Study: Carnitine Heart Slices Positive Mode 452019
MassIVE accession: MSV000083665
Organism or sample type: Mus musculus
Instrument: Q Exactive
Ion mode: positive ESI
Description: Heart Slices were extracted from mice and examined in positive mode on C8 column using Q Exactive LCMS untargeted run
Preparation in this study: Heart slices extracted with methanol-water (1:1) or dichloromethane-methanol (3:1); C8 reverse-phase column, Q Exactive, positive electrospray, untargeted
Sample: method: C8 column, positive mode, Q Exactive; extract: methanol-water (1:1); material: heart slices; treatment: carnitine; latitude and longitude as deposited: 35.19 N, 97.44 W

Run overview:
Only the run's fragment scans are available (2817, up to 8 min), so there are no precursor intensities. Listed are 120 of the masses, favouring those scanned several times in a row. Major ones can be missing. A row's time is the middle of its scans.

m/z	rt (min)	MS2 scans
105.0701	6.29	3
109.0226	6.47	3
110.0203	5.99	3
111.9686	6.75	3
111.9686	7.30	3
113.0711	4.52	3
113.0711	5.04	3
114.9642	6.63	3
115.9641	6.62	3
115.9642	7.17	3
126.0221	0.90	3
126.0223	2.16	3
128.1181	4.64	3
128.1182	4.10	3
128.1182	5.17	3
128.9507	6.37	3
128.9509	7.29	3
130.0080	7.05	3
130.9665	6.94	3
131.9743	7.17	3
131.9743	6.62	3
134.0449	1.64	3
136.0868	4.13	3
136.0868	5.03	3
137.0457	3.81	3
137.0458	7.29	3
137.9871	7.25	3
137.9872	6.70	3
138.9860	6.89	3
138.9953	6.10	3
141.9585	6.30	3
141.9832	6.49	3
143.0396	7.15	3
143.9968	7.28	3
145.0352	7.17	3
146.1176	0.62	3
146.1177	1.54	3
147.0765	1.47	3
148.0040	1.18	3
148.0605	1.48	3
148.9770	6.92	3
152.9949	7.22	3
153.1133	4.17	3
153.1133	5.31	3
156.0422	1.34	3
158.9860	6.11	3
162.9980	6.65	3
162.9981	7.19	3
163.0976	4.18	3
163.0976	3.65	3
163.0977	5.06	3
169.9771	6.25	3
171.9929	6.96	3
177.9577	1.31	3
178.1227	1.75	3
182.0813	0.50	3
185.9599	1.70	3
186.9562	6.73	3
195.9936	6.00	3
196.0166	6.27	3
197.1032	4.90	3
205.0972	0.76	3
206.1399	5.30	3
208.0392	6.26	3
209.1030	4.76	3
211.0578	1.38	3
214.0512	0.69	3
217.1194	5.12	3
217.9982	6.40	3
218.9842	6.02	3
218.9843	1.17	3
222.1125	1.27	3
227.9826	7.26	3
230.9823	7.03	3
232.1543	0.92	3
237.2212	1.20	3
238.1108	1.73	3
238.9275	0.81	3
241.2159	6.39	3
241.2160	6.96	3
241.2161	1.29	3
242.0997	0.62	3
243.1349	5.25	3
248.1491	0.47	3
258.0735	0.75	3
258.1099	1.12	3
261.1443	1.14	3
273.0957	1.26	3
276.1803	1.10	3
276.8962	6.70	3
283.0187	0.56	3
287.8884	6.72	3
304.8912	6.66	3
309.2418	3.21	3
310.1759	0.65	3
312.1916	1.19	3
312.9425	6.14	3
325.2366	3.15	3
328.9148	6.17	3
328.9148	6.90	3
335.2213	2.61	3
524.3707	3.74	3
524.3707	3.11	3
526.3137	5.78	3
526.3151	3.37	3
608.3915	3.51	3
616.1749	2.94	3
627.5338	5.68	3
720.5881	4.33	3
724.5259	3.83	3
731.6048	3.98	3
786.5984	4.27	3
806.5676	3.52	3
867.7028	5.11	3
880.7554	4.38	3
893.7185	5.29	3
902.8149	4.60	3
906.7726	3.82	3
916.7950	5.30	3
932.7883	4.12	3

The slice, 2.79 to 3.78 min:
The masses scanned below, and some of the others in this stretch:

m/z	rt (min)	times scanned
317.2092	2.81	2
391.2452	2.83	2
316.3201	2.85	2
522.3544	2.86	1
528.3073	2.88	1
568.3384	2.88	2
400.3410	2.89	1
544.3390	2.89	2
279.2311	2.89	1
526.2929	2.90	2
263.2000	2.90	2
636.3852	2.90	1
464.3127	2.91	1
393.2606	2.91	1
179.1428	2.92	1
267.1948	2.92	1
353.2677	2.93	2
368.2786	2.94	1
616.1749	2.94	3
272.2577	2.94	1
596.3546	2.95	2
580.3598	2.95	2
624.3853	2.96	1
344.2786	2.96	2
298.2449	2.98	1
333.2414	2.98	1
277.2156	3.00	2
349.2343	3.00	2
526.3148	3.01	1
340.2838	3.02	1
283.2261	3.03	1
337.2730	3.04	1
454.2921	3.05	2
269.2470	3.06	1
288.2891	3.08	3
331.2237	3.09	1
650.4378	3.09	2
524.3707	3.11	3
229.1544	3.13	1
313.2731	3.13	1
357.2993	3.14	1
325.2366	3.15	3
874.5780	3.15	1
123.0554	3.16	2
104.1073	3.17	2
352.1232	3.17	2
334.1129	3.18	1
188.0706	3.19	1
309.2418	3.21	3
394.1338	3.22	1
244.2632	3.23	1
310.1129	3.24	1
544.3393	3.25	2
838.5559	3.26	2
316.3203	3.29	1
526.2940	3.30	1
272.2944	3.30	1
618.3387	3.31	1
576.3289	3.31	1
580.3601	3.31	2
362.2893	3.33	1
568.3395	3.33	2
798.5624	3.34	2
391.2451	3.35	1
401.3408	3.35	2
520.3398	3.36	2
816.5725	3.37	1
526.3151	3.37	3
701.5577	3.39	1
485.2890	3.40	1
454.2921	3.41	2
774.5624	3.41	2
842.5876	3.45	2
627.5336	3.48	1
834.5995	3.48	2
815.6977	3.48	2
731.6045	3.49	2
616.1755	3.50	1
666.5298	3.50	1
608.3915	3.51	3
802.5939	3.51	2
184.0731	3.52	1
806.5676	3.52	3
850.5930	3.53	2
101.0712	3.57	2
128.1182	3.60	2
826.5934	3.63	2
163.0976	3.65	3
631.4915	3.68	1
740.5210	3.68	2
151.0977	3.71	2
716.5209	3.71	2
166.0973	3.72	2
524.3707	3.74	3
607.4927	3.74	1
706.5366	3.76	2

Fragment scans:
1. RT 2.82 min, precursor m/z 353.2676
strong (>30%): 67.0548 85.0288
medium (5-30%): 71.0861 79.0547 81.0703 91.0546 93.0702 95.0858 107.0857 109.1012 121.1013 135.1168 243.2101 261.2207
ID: Ion formula C21H37O4+; adduct and structure open. Estimated probability 1.00.
Peak formulas, by exact mass:
- 67.0548 = C5H7+
- 71.0861 = C5H11+
- 79.0547 = C6H7+
- 81.0703 = C6H9+
- 85.0288 = C4H5O2+
- 91.0546 = C7H7+
- 93.0702 = C7H9+
- 95.0858 = C7H11+
- 107.0857 = C8H11+
- 109.1012 = C8H13+
- 121.1013 = C9H13+
- 135.1168 = C10H15+
- 243.2101 = C18H27+
- 261.2207 = C18H29O+ (C3H8O3 lost)

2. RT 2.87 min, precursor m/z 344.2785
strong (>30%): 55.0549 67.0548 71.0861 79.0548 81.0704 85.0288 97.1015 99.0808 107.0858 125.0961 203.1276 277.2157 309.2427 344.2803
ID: Ion formula C19H38NO4+; adduct and structure open. Estimated probability 0.97. Likely class: Fatty Acyls.
Peak formulas, by exact mass:
- 55.0549 = C4H7+
- 67.0548 = C5H7+
- 71.0861 = C5H11+
- 79.0548 = C6H7+
- 81.0704 = C6H9+
- 85.0288 = C4H5O2+
- 97.1015 = C7H13+
- 99.0808 = C6H11O+
- 107.0858 = C8H11+
- 125.0961 = C8H13O+
- 203.1276 = C10H19O4+
- 277.2157 = C18H29O2+
- 309.2427 = C19H33O3+ (H2O + NH3 lost)
- 344.2803 = C19H38NO4+ precursor

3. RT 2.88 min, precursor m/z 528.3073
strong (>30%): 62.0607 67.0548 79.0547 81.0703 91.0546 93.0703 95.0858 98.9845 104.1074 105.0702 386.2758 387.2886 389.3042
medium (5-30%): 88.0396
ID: Ion formula C27H47NO7P+; adduct and structure open. Estimated probability 1.00. Likely class: Glycerophospholipids.
Peak formulas, by exact mass:
- 62.0607 = C2H8NO+
- 67.0548 = C5H7+
- 79.0547 = C6H7+
- 81.0703 = C6H9+
- 88.0396 = C3H6NO2+
- 91.0546 = C7H7+
- 93.0703 = C7H9+
- 95.0858 = C7H11+
- 98.9845 = H4O4P+
- 104.1074 = C5H14NO+
- 105.0702 = C8H9+
- 387.2886 = C25H39O3+
- 389.3042 = C25H41O3+

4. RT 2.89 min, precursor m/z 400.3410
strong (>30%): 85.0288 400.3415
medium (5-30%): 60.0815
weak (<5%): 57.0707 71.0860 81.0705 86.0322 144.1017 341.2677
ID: Ion formula C23H46NO4+; adduct and structure open. Estimated probability 1.00. Likely class: Fatty Acyls.
Peak formulas, by exact mass:
- 60.0815 = C3H10N+
- 85.0288 = C4H5O2+
- 400.3415 = C23H46NO4+ precursor

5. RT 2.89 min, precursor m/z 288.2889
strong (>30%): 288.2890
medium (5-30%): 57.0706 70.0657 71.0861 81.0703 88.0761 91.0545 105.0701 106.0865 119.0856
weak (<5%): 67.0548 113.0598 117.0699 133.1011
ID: Ion formula C17H38NO2+; adduct and structure open. Estimated probability 1.00.
Peak formulas, by exact mass:
- 57.0706 = C4H9+
- 67.0548 = C5H7+
- 71.0861 = C5H11+
- 81.0703 = C6H9+
- 288.2890 = C17H38NO2+ precursor

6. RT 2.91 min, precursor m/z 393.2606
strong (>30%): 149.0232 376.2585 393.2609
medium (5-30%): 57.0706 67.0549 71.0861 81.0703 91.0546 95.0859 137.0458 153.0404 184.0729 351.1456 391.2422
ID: By mass alone: 95.0859 C7H11+, 91.0546 C7H7+, 81.0703 C6H9+, 71.0861 C5H11+, 67.0549 C5H7+, 57.0706 C4H9+. Possible markers: 91.0546 (benzyl or tropylium).

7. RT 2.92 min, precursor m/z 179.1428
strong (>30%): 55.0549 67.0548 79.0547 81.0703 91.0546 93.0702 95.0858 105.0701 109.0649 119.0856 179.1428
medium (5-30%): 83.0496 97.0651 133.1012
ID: Ion formula C12H19O+; adduct and structure open. Estimated probability 1.00.
Peak formulas, by exact mass:
- 55.0549 = C4H7+
- 67.0548 = C5H7+
- 79.0547 = C6H7+
- 81.0703 = C6H9+ (C6H10O lost)
- 83.0496 = C5H7O+ (C7H12 lost)
- 91.0546 = C7H7+ (C5H12O lost)
- 93.0702 = C7H9+ (C5H10O lost)
- 95.0858 = C7H11+ (C5H8O lost)
- 97.0651 = C6H9O+ (C6H10 lost)
- 105.0701 = C8H9+ (C4H10O lost)
- 109.0649 = C7H9O+ (C5H10 lost)
- 119.0856 = C9H11+ (C3H8O lost)
- 133.1012 = C10H13+ (C2H6O lost)
- 179.1428 = C12H19O+ precursor

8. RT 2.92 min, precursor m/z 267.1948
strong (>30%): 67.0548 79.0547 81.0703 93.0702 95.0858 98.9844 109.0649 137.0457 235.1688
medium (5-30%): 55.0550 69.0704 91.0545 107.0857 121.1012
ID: Ion formula C16H27O3+; adduct and structure open. Estimated probability 1.00.
Peak formulas, by exact mass:
- 55.0550 = C4H7+
- 67.0548 = C5H7+
- 69.0704 = C5H9+
- 79.0547 = C6H7+
- 81.0703 = C6H9+
- 91.0545 = C7H7+
- 93.0702 = C7H9+
- 95.0858 = C7H11+
- 107.0857 = C8H11+
- 109.0649 = C7H9O+
- 121.1012 = C9H13+
- 235.1688 = C15H23O2+ (CH4O lost)

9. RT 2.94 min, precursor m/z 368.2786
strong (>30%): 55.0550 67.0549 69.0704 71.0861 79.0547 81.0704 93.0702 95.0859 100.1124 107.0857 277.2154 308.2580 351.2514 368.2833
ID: Losses from the precursor: C2H4O2 to 308.2580, C3H9NO2 to 277.2154. By mass alone: 107.0857 C8H11+, 100.1124 C6H14N+, 95.0859 C7H11+, 93.0702 C7H9+, 81.0704 C6H9+, 79.0547 C6H7+, 71.0861 C5H11+, 69.0704 C5H9+, 67.0549 C5H7+, 55.0550 C4H7+.

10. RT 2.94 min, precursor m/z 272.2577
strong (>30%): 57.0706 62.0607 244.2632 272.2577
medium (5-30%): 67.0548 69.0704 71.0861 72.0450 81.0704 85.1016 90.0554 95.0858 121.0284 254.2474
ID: Lipid: NAE 14:0 (C16H33NO2, [M+H]+).
Peak formulas, by exact mass:
- 57.0706 = C4H9+
- 62.0607 = C2H8NO+
- 67.0548 = C5H7+
- 69.0704 = C5H9+
- 71.0861 = C5H11+
- 72.0450 = C3H6NO+
- 81.0704 = C6H9+
- 85.1016 = C6H13+
- 90.0554 = C3H8NO2+
- 95.0858 = C7H11+
- 244.2632 = C15H34NO+ (CO lost)
- 254.2474 = C16H32NO+ (H2O lost)
- 272.2577 = C16H34NO2+ precursor

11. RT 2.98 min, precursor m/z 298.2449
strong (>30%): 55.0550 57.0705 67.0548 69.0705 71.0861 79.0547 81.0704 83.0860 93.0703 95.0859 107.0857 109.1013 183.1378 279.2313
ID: Ion formula probably C18H33O3+. The selected precursor is its M+1 isotope peak. Estimated probability 0.86.

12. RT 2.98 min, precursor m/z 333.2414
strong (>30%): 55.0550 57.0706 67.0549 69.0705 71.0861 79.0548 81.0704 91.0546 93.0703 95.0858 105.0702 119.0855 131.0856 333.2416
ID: The ion is best explained as C21H33O3+.
Peak formulas, by exact mass:
- 55.0550 = C4H7+
- 57.0706 = C4H9+
- 67.0549 = C5H7+
- 69.0705 = C5H9+
- 71.0861 = C5H11+
- 79.0548 = C6H7+
- 81.0704 = C6H9+
- 91.0546 = C7H7+
- 93.0703 = C7H9+
- 95.0858 = C7H11+
- 105.0702 = C8H9+
- 119.0855 = C9H11+
- 131.0856 = C10H11+
- 333.2416 = C21H33O3+ precursor

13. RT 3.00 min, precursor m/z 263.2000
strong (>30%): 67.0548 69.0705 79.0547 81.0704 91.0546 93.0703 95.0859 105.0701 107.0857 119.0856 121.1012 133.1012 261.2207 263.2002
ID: Ion formula C17H27O2+; adduct and structure open. Estimated probability 1.00. Likely class: Fatty Acyls.
Peak formulas, by exact mass:
- 67.0548 = C5H7+
- 69.0705 = C5H9+
- 79.0547 = C6H7+
- 81.0704 = C6H9+
- 91.0546 = C7H7+
- 93.0703 = C7H9+
- 95.0859 = C7H11+
- 105.0701 = C8H9+
- 107.0857 = C8H11+
- 119.0856 = C9H11+
- 121.1012 = C9H13+
- 133.1012 = C10H13+
- 263.2002 = C17H27O2+ precursor

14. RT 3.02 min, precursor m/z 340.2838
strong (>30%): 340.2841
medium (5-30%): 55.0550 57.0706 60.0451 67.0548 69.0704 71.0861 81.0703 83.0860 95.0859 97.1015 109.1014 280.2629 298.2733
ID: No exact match. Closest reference: MG 18:1 ([M+H-H2O]+ 339.2894), shifted by +0.9952 (+N -CH). (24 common, 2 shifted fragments) Ion formula C20H38NO3+. The link is tentative.
Peak formulas, by exact mass:
- 55.0550 = C4H7+
- 57.0706 = C4H9+
- 67.0548 = C5H7+
- 69.0704 = C5H9+
- 71.0861 = C5H11+
- 81.0703 = C6H9+
- 83.0860 = C6H11+
- 95.0859 = C7H11+
- 97.1015 = C7H13+
- 109.1014 = C8H13+
- 340.2841 = C20H38NO3+ precursor

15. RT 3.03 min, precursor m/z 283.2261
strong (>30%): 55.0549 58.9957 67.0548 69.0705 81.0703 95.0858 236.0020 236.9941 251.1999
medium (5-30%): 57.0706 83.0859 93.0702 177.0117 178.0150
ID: Ion formula C17H31O3+; adduct and structure open. Estimated probability 0.98.
Peak formulas, by exact mass:
- 55.0549 = C4H7+
- 57.0706 = C4H9+
- 67.0548 = C5H7+
- 69.0705 = C5H9+
- 81.0703 = C6H9+
- 83.0859 = C6H11+
- 93.0702 = C7H9+
- 95.0858 = C7H11+

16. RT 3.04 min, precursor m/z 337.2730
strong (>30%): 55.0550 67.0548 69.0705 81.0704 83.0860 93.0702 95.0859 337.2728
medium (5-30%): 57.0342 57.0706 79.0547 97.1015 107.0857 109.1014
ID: Ion formula C21H37O3+; adduct and structure open. Estimated probability 1.00.
Peak formulas, by exact mass:
- 55.0550 = C4H7+
- 57.0342 = C3H5O+
- 57.0706 = C4H9+
- 67.0548 = C5H7+
- 69.0705 = C5H9+
- 79.0547 = C6H7+
- 81.0704 = C6H9+
- 83.0860 = C6H11+
- 93.0702 = C7H9+
- 95.0859 = C7H11+
- 97.1015 = C7H13+
- 107.0857 = C8H11+
- 109.1014 = C8H13+
- 337.2728 = C21H37O3+ precursor

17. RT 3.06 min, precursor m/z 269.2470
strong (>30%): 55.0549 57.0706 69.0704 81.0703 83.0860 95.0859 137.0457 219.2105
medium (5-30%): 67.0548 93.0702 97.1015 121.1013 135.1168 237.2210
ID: Ion formula C17H33O2+; adduct and structure open. Estimated probability 1.00. Likely class: Fatty Acyls.
Peak formulas, by exact mass:
- 55.0549 = C4H7+
- 57.0706 = C4H9+
- 67.0548 = C5H7+
- 69.0704 = C5H9+
- 81.0703 = C6H9+
- 83.0860 = C6H11+
- 93.0702 = C7H9+
- 95.0859 = C7H11+
- 97.1015 = C7H13+
- 121.1013 = C9H13+
- 135.1168 = C10H15+
- 219.2105 = C16H27+
- 237.2210 = C16H29O+ (CH4O lost)

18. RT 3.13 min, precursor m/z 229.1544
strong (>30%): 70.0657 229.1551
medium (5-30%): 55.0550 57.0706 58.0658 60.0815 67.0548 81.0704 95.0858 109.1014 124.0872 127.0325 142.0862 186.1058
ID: Ion formula probably C11H21N2O3+. Estimated probability 0.75.
Peak formulas, by exact mass:
- 55.0550 = C4H7+
- 57.0706 = C4H9+
- 58.0658 = C3H8N+
- 60.0815 = C3H10N+
- 67.0548 = C5H7+
- 70.0657 = C4H8N+
- 81.0704 = C6H9+
- 95.0858 = C7H11+
- 109.1014 = C8H13+
- 142.0862 = C7H12NO2+ (C4H9NO lost)
- 229.1551 = C11H21N2O3+ precursor

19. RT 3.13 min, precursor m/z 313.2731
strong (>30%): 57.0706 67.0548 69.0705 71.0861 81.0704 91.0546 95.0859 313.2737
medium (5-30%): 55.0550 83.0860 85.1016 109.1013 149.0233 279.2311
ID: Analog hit: MG 22:0 | [M+H-H2O]+ | delta -84.0939 | -C6H12. 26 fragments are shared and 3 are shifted. That gives C19H37O3+. Treat the relationship as a lead only.
Peak formulas, by exact mass:
- 55.0550 = C4H7+
- 57.0706 = C4H9+
- 67.0548 = C5H7+
- 69.0705 = C5H9+
- 71.0861 = C5H11+
- 81.0704 = C6H9+
- 83.0860 = C6H11+
- 85.1016 = C6H13+
- 91.0546 = C7H7+
- 95.0859 = C7H11+
- 109.1013 = C8H13+
- 313.2737 = C19H37O3+ precursor

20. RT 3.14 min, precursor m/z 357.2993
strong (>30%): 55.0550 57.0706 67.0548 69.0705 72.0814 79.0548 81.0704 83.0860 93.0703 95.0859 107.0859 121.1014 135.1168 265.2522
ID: By mass alone: 135.1168 C10H15+, 121.1014 C9H13+, 107.0859 C8H11+, 95.0859 C7H11+, 93.0703 C7H9+, 83.0860 C6H11+, 81.0704 C6H9+, 79.0548 C6H7+, 72.0814 C4H10N+, 69.0705 C5H9+, 67.0548 C5H7+, 57.0706 C4H9+, 55.0550 C4H7+.

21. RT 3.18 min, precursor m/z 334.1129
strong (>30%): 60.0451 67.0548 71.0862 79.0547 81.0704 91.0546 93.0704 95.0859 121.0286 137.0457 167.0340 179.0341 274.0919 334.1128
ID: Ion formula C13H20NO9+; adduct and structure open. Estimated probability 0.96.
Peak formulas, by exact mass:
- 60.0451 = C2H6NO+
- 67.0548 = C5H7+
- 71.0862 = C5H11+
- 79.0547 = C6H7+
- 81.0704 = C6H9+
- 91.0546 = C7H7+
- 93.0704 = C7H9+
- 95.0859 = C7H11+
- 121.0286 = C7H5O2+
- 137.0457 = C4H9O5+
- 167.0340 = C8H7O4+
- 179.0341 = C9H7O4+
- 274.0919 = C11H16NO7+ (C2H4O2 lost)
- 334.1128 = C13H20NO9+ precursor

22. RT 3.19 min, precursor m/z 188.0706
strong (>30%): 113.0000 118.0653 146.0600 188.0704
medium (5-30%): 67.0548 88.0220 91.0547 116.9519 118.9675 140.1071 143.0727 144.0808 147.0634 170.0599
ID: Ion formula C11H10NO2+; adduct and structure open. Estimated probability 1.00.
Peak formulas, by exact mass:
- 67.0548 = C5H7+
- 91.0547 = C7H7+ (C4H3NO2 lost)
- 118.0653 = C8H8N+ (C3H2O2 lost)
- 144.0808 = C10H10N+ (CO2 lost)
- 146.0600 = C9H8NO+ (C2H2O lost)
- 170.0599 = C11H8NO+ (H2O lost)
- 188.0704 = C11H10NO2+ precursor

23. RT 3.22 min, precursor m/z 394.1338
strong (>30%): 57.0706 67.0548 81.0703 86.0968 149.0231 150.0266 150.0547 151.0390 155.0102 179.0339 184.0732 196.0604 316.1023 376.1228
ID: The ion is best explained as C15H24NO11+.
Peak formulas, by exact mass:
- 57.0706 = C4H9+
- 67.0548 = C5H7+
- 81.0703 = C6H9+
- 86.0968 = C5H12N+
- 149.0231 = C8H5O3+
- 150.0547 = C8H8NO2+
- 151.0390 = C8H7O3+
- 179.0339 = C9H7O4+
- 196.0604 = C9H10NO4+
- 316.1023 = C13H18NO8+ (C2H6O3 lost)

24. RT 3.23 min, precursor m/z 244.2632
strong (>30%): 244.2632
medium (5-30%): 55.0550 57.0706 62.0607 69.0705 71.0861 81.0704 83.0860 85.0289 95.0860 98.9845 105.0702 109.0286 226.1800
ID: Ion formula probably C15H34NO+.

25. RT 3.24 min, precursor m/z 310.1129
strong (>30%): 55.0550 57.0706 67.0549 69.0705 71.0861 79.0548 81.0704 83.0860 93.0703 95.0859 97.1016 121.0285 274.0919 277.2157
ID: C11H20NO9+; most likely C11H19NO9 as [M+H]+. No structure assigned. Estimated probability 0.71.
Structure candidates for C11H19NO9 [M+H]+, most likely first:
- N-acetylneuraminate, CC(=O)NC1C(O)CC(O)(C(=O)O)OC1C(O)C(O)CO: 0.14
- Aceneuramic acid, CC(=O)NC(C(O)CC(=O)C(=O)O)C(O)C(O)C(O)CO: 0.06
- other: 0.80
Peak formulas, by exact mass:
- 55.0550 = C4H7+
- 57.0706 = C4H9+
- 67.0549 = C5H7+
- 69.0705 = C5H9+
- 71.0861 = C5H11+
- 79.0548 = C6H7+
- 81.0704 = C6H9+
- 83.0860 = C6H11+
- 93.0703 = C7H9+
- 95.0859 = C7H11+
- 97.1016 = C7H13+
- 121.0285 = C7H5O2+
- 274.0919 = C11H16NO7+ (2 H2O lost)

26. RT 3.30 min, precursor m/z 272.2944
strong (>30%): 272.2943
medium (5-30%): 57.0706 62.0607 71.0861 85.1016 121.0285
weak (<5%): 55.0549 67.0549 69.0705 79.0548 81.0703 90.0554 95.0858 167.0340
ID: C17H38NO+; most likely C17H37NO as [M+H]+. No structure assigned. Estimated probability 0.96.
Peak formulas, by exact mass:
- 55.0549 = C4H7+
- 57.0706 = C4H9+
- 62.0607 = C2H8NO+
- 67.0549 = C5H7+
- 69.0705 = C5H9+
- 71.0861 = C5H11+
- 81.0703 = C6H9+
- 85.1016 = C6H13+
- 95.0858 = C7H11+
- 272.2943 = C17H38NO+ precursor

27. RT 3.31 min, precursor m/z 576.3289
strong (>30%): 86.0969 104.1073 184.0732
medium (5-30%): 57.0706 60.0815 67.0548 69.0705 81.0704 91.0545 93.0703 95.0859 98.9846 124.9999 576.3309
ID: C28H51NO9P+; most likely C28H50NO9P as [M+H]+. No structure assigned. Estimated probability 0.93. Likely class: Glycerophospholipids.
Peak formulas, by exact mass:
- 57.0706 = C4H9+
- 60.0815 = C3H10N+
- 67.0548 = C5H7+
- 69.0705 = C5H9+
- 81.0704 = C6H9+
- 86.0969 = C5H12N+
- 91.0545 = C7H7+
- 93.0703 = C7H9+
- 95.0859 = C7H11+
- 98.9846 = H4O4P+
- 104.1073 = C5H14NO+
- 124.9999 = C2H6O4P+
- 184.0732 = C5H15NO4P+
- 576.3309 = C28H51NO9P+ precursor

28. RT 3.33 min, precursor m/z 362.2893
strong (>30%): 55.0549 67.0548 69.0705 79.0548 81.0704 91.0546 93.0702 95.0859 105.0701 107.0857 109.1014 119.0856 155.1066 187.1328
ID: Tentatively the lipid FA 18:1;O3 methyl ester (C19H36O5, [M+NH4]+). Estimated probability 0.57.
Peak formulas, by exact mass:
- 55.0549 = C4H7+
- 67.0548 = C5H7+
- 69.0705 = C5H9+
- 79.0548 = C6H7+
- 81.0704 = C6H9+
- 91.0546 = C7H7+
- 93.0702 = C7H9+
- 95.0859 = C7H11+
- 105.0701 = C8H9+
- 107.0857 = C8H11+
- 109.1014 = C8H13+
- 119.0856 = C9H11+
- 155.1066 = C9H15O2+
- 187.1328 = C10H19O3+

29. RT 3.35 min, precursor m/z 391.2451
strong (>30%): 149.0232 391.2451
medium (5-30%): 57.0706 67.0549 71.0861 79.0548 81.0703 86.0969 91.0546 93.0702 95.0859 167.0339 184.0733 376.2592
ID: By mass alone: 95.0859 C7H11+, 93.0702 C7H9+, 91.0546 C7H7+, 86.0969 C5H12N+, 81.0703 C6H9+, 79.0548 C6H7+, 71.0861 C5H11+, 67.0549 C5H7+, 57.0706 C4H9+.

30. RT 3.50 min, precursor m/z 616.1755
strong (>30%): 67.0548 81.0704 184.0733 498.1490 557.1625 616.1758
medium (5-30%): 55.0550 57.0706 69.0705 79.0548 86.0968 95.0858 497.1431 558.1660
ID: By mass alone: 95.0858 C7H11+, 86.0968 C5H12N+, 81.0704 C6H9+, 79.0548 C6H7+, 69.0705 C5H9+, 67.0548 C5H7+, 57.0706 C4H9+, 55.0550 C4H7+.

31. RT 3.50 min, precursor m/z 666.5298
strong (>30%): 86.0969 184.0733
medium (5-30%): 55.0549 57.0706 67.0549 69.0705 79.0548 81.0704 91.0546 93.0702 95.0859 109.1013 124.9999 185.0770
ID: By mass alone: 109.1013 C8H13+, 95.0859 C7H11+, 93.0702 C7H9+, 91.0546 C7H7+, 86.0969 C5H12N+, 81.0704 C6H9+, 79.0548 C6H7+, 69.0705 C5H9+, 67.0549 C5H7+, 57.0706 C4H9+, 55.0549 C4H7+.

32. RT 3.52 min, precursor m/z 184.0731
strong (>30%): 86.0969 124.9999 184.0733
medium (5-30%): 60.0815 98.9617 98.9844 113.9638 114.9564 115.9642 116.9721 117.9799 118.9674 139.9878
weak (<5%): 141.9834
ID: Ion formula C5H15NO4P+; adduct and structure open. May be an in-source fragment. Estimated probability 1.00.
Peak formulas, by exact mass:
- 60.0815 = C3H10N+
- 86.0969 = C5H12N+ (H3PO4 lost)
- 98.9844 = H4O4P+ (C5H11N lost)
- 124.9999 = C2H6O4P+ (C3H9N lost)
- 184.0733 = C5H15NO4P+ precursor

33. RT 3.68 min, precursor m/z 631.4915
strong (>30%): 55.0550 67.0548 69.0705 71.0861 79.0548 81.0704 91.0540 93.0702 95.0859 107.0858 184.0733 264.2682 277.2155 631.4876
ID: By mass alone: 107.0858 C8H11+, 95.0859 C7H11+, 93.0702 C7H9+, 91.0540 C7H7+, 81.0704 C6H9+, 79.0548 C6H7+, 71.0861 C5H11+, 69.0705 C5H9+, 67.0548 C5H7+, 55.0550 C4H7+. Possible markers: 91.0540 (benzyl or tropylium).

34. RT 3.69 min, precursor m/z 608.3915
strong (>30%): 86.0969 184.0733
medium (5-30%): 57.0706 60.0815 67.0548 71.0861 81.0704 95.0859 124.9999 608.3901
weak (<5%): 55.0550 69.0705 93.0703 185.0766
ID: Ion formula C30H59NO9P+; adduct and structure open. Estimated probability 0.92. Likely class: Glycerophospholipids.
Peak formulas, by exact mass:
- 55.0550 = C4H7+
- 57.0706 = C4H9+
- 60.0815 = C3H10N+
- 67.0548 = C5H7+
- 69.0705 = C5H9+
- 71.0861 = C5H11+
- 81.0704 = C6H9+
- 86.0969 = C5H12N+
- 93.0703 = C7H9+
- 95.0859 = C7H11+
- 124.9999 = C2H6O4P+
- 184.0733 = C5H15NO4P+
- 608.3901 = C30H59NO9P+ precursor

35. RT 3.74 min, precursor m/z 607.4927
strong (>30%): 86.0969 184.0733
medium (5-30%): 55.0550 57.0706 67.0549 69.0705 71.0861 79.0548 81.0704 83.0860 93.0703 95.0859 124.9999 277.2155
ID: By mass alone: 95.0859 C7H11+, 93.0703 C7H9+, 86.0969 C5H12N+, 83.0860 C6H11+, 81.0704 C6H9+, 79.0548 C6H7+, 71.0861 C5H11+, 69.0705 C5H9+, 67.0549 C5H7+, 57.0706 C4H9+, 55.0550 C4H7+.

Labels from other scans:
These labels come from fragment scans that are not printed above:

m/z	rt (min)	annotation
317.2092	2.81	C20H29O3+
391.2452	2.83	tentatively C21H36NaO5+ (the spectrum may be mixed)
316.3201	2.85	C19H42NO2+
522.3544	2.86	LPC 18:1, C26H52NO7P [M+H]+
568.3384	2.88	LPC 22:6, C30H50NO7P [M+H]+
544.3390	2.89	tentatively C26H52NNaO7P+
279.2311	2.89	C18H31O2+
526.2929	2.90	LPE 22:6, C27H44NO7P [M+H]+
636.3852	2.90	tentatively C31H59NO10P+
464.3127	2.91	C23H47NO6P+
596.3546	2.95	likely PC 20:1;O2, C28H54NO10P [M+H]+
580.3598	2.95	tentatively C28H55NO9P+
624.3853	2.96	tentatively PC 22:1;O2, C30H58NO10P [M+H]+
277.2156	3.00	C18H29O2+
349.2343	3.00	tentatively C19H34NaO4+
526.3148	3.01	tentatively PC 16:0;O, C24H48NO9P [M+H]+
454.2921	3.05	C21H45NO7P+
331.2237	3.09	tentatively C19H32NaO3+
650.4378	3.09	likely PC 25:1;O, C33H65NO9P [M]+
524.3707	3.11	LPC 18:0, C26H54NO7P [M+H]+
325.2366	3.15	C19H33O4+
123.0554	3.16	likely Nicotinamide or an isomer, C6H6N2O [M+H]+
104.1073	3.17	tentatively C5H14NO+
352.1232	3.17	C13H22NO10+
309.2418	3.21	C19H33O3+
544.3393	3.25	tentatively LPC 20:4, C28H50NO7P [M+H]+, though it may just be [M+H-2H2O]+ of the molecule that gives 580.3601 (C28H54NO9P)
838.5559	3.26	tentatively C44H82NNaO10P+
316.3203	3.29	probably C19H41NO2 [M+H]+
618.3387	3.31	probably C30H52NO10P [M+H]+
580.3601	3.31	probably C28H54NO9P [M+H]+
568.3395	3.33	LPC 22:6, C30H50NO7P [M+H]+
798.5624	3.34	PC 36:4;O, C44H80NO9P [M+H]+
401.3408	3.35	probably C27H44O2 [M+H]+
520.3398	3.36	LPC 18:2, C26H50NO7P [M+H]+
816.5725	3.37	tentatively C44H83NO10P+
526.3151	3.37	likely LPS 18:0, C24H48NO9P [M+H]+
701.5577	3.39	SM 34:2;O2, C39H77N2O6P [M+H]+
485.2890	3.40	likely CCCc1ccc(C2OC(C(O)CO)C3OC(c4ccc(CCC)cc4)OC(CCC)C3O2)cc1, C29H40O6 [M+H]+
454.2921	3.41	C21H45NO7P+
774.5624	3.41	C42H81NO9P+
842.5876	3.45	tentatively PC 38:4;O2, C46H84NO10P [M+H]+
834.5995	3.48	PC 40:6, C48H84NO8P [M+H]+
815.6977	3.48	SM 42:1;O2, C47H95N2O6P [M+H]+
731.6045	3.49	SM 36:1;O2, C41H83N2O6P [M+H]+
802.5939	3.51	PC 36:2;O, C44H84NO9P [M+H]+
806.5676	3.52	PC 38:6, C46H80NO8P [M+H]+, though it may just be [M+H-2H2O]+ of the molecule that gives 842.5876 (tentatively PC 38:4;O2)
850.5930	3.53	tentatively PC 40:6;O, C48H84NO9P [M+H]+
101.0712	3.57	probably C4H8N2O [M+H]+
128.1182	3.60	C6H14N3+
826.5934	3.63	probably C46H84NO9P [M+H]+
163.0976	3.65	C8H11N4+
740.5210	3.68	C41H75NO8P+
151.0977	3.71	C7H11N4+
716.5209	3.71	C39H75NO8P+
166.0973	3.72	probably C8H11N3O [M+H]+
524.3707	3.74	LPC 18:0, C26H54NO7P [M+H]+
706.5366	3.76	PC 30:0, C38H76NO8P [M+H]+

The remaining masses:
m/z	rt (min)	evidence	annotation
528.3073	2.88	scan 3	C27H47NO7P+
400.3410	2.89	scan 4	C23H46NO4+
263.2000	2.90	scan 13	C17H27O2+
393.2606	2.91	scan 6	unknown
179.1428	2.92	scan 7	C12H19O+
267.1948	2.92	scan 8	C16H27O3+
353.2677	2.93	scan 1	C21H37O4+
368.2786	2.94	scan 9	unknown
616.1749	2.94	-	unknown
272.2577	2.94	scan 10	NAE 14:0, C16H33NO2 [M+H]+
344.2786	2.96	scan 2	C19H38NO4+
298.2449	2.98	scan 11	perhaps an isotope peak of C18H33O3+
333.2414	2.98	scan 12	C21H33O3+
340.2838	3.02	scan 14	C20H38NO3+
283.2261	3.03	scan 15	C17H31O3+
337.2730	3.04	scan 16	C21H37O3+
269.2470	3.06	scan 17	C17H33O2+
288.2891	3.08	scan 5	C17H38NO2+
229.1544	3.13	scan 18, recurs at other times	tentatively C11H21N2O3+ (perhaps background, or a peak's tail)
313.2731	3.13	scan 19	C19H37O3+
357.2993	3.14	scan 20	unknown
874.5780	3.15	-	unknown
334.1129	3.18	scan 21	C13H20NO9+
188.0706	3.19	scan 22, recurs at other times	C11H10NO2+ (perhaps background, or a peak's tail)
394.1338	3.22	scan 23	C15H24NO11+
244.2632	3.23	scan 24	tentatively C15H34NO+
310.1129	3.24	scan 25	probably C11H19NO9 [M+H]+
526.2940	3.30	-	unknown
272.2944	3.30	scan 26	probably C17H37NO [M+H]+
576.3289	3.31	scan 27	probably C28H50NO9P [M+H]+
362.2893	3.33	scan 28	tentatively FA 18:1;O3 methyl ester, C19H36O5 [M+NH4]+
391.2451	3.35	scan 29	unknown
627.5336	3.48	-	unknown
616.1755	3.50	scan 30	unknown
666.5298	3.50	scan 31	unknown
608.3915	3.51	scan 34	C30H59NO9P+
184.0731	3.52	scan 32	C5H15NO4P+
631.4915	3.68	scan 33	unknown
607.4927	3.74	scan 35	unknown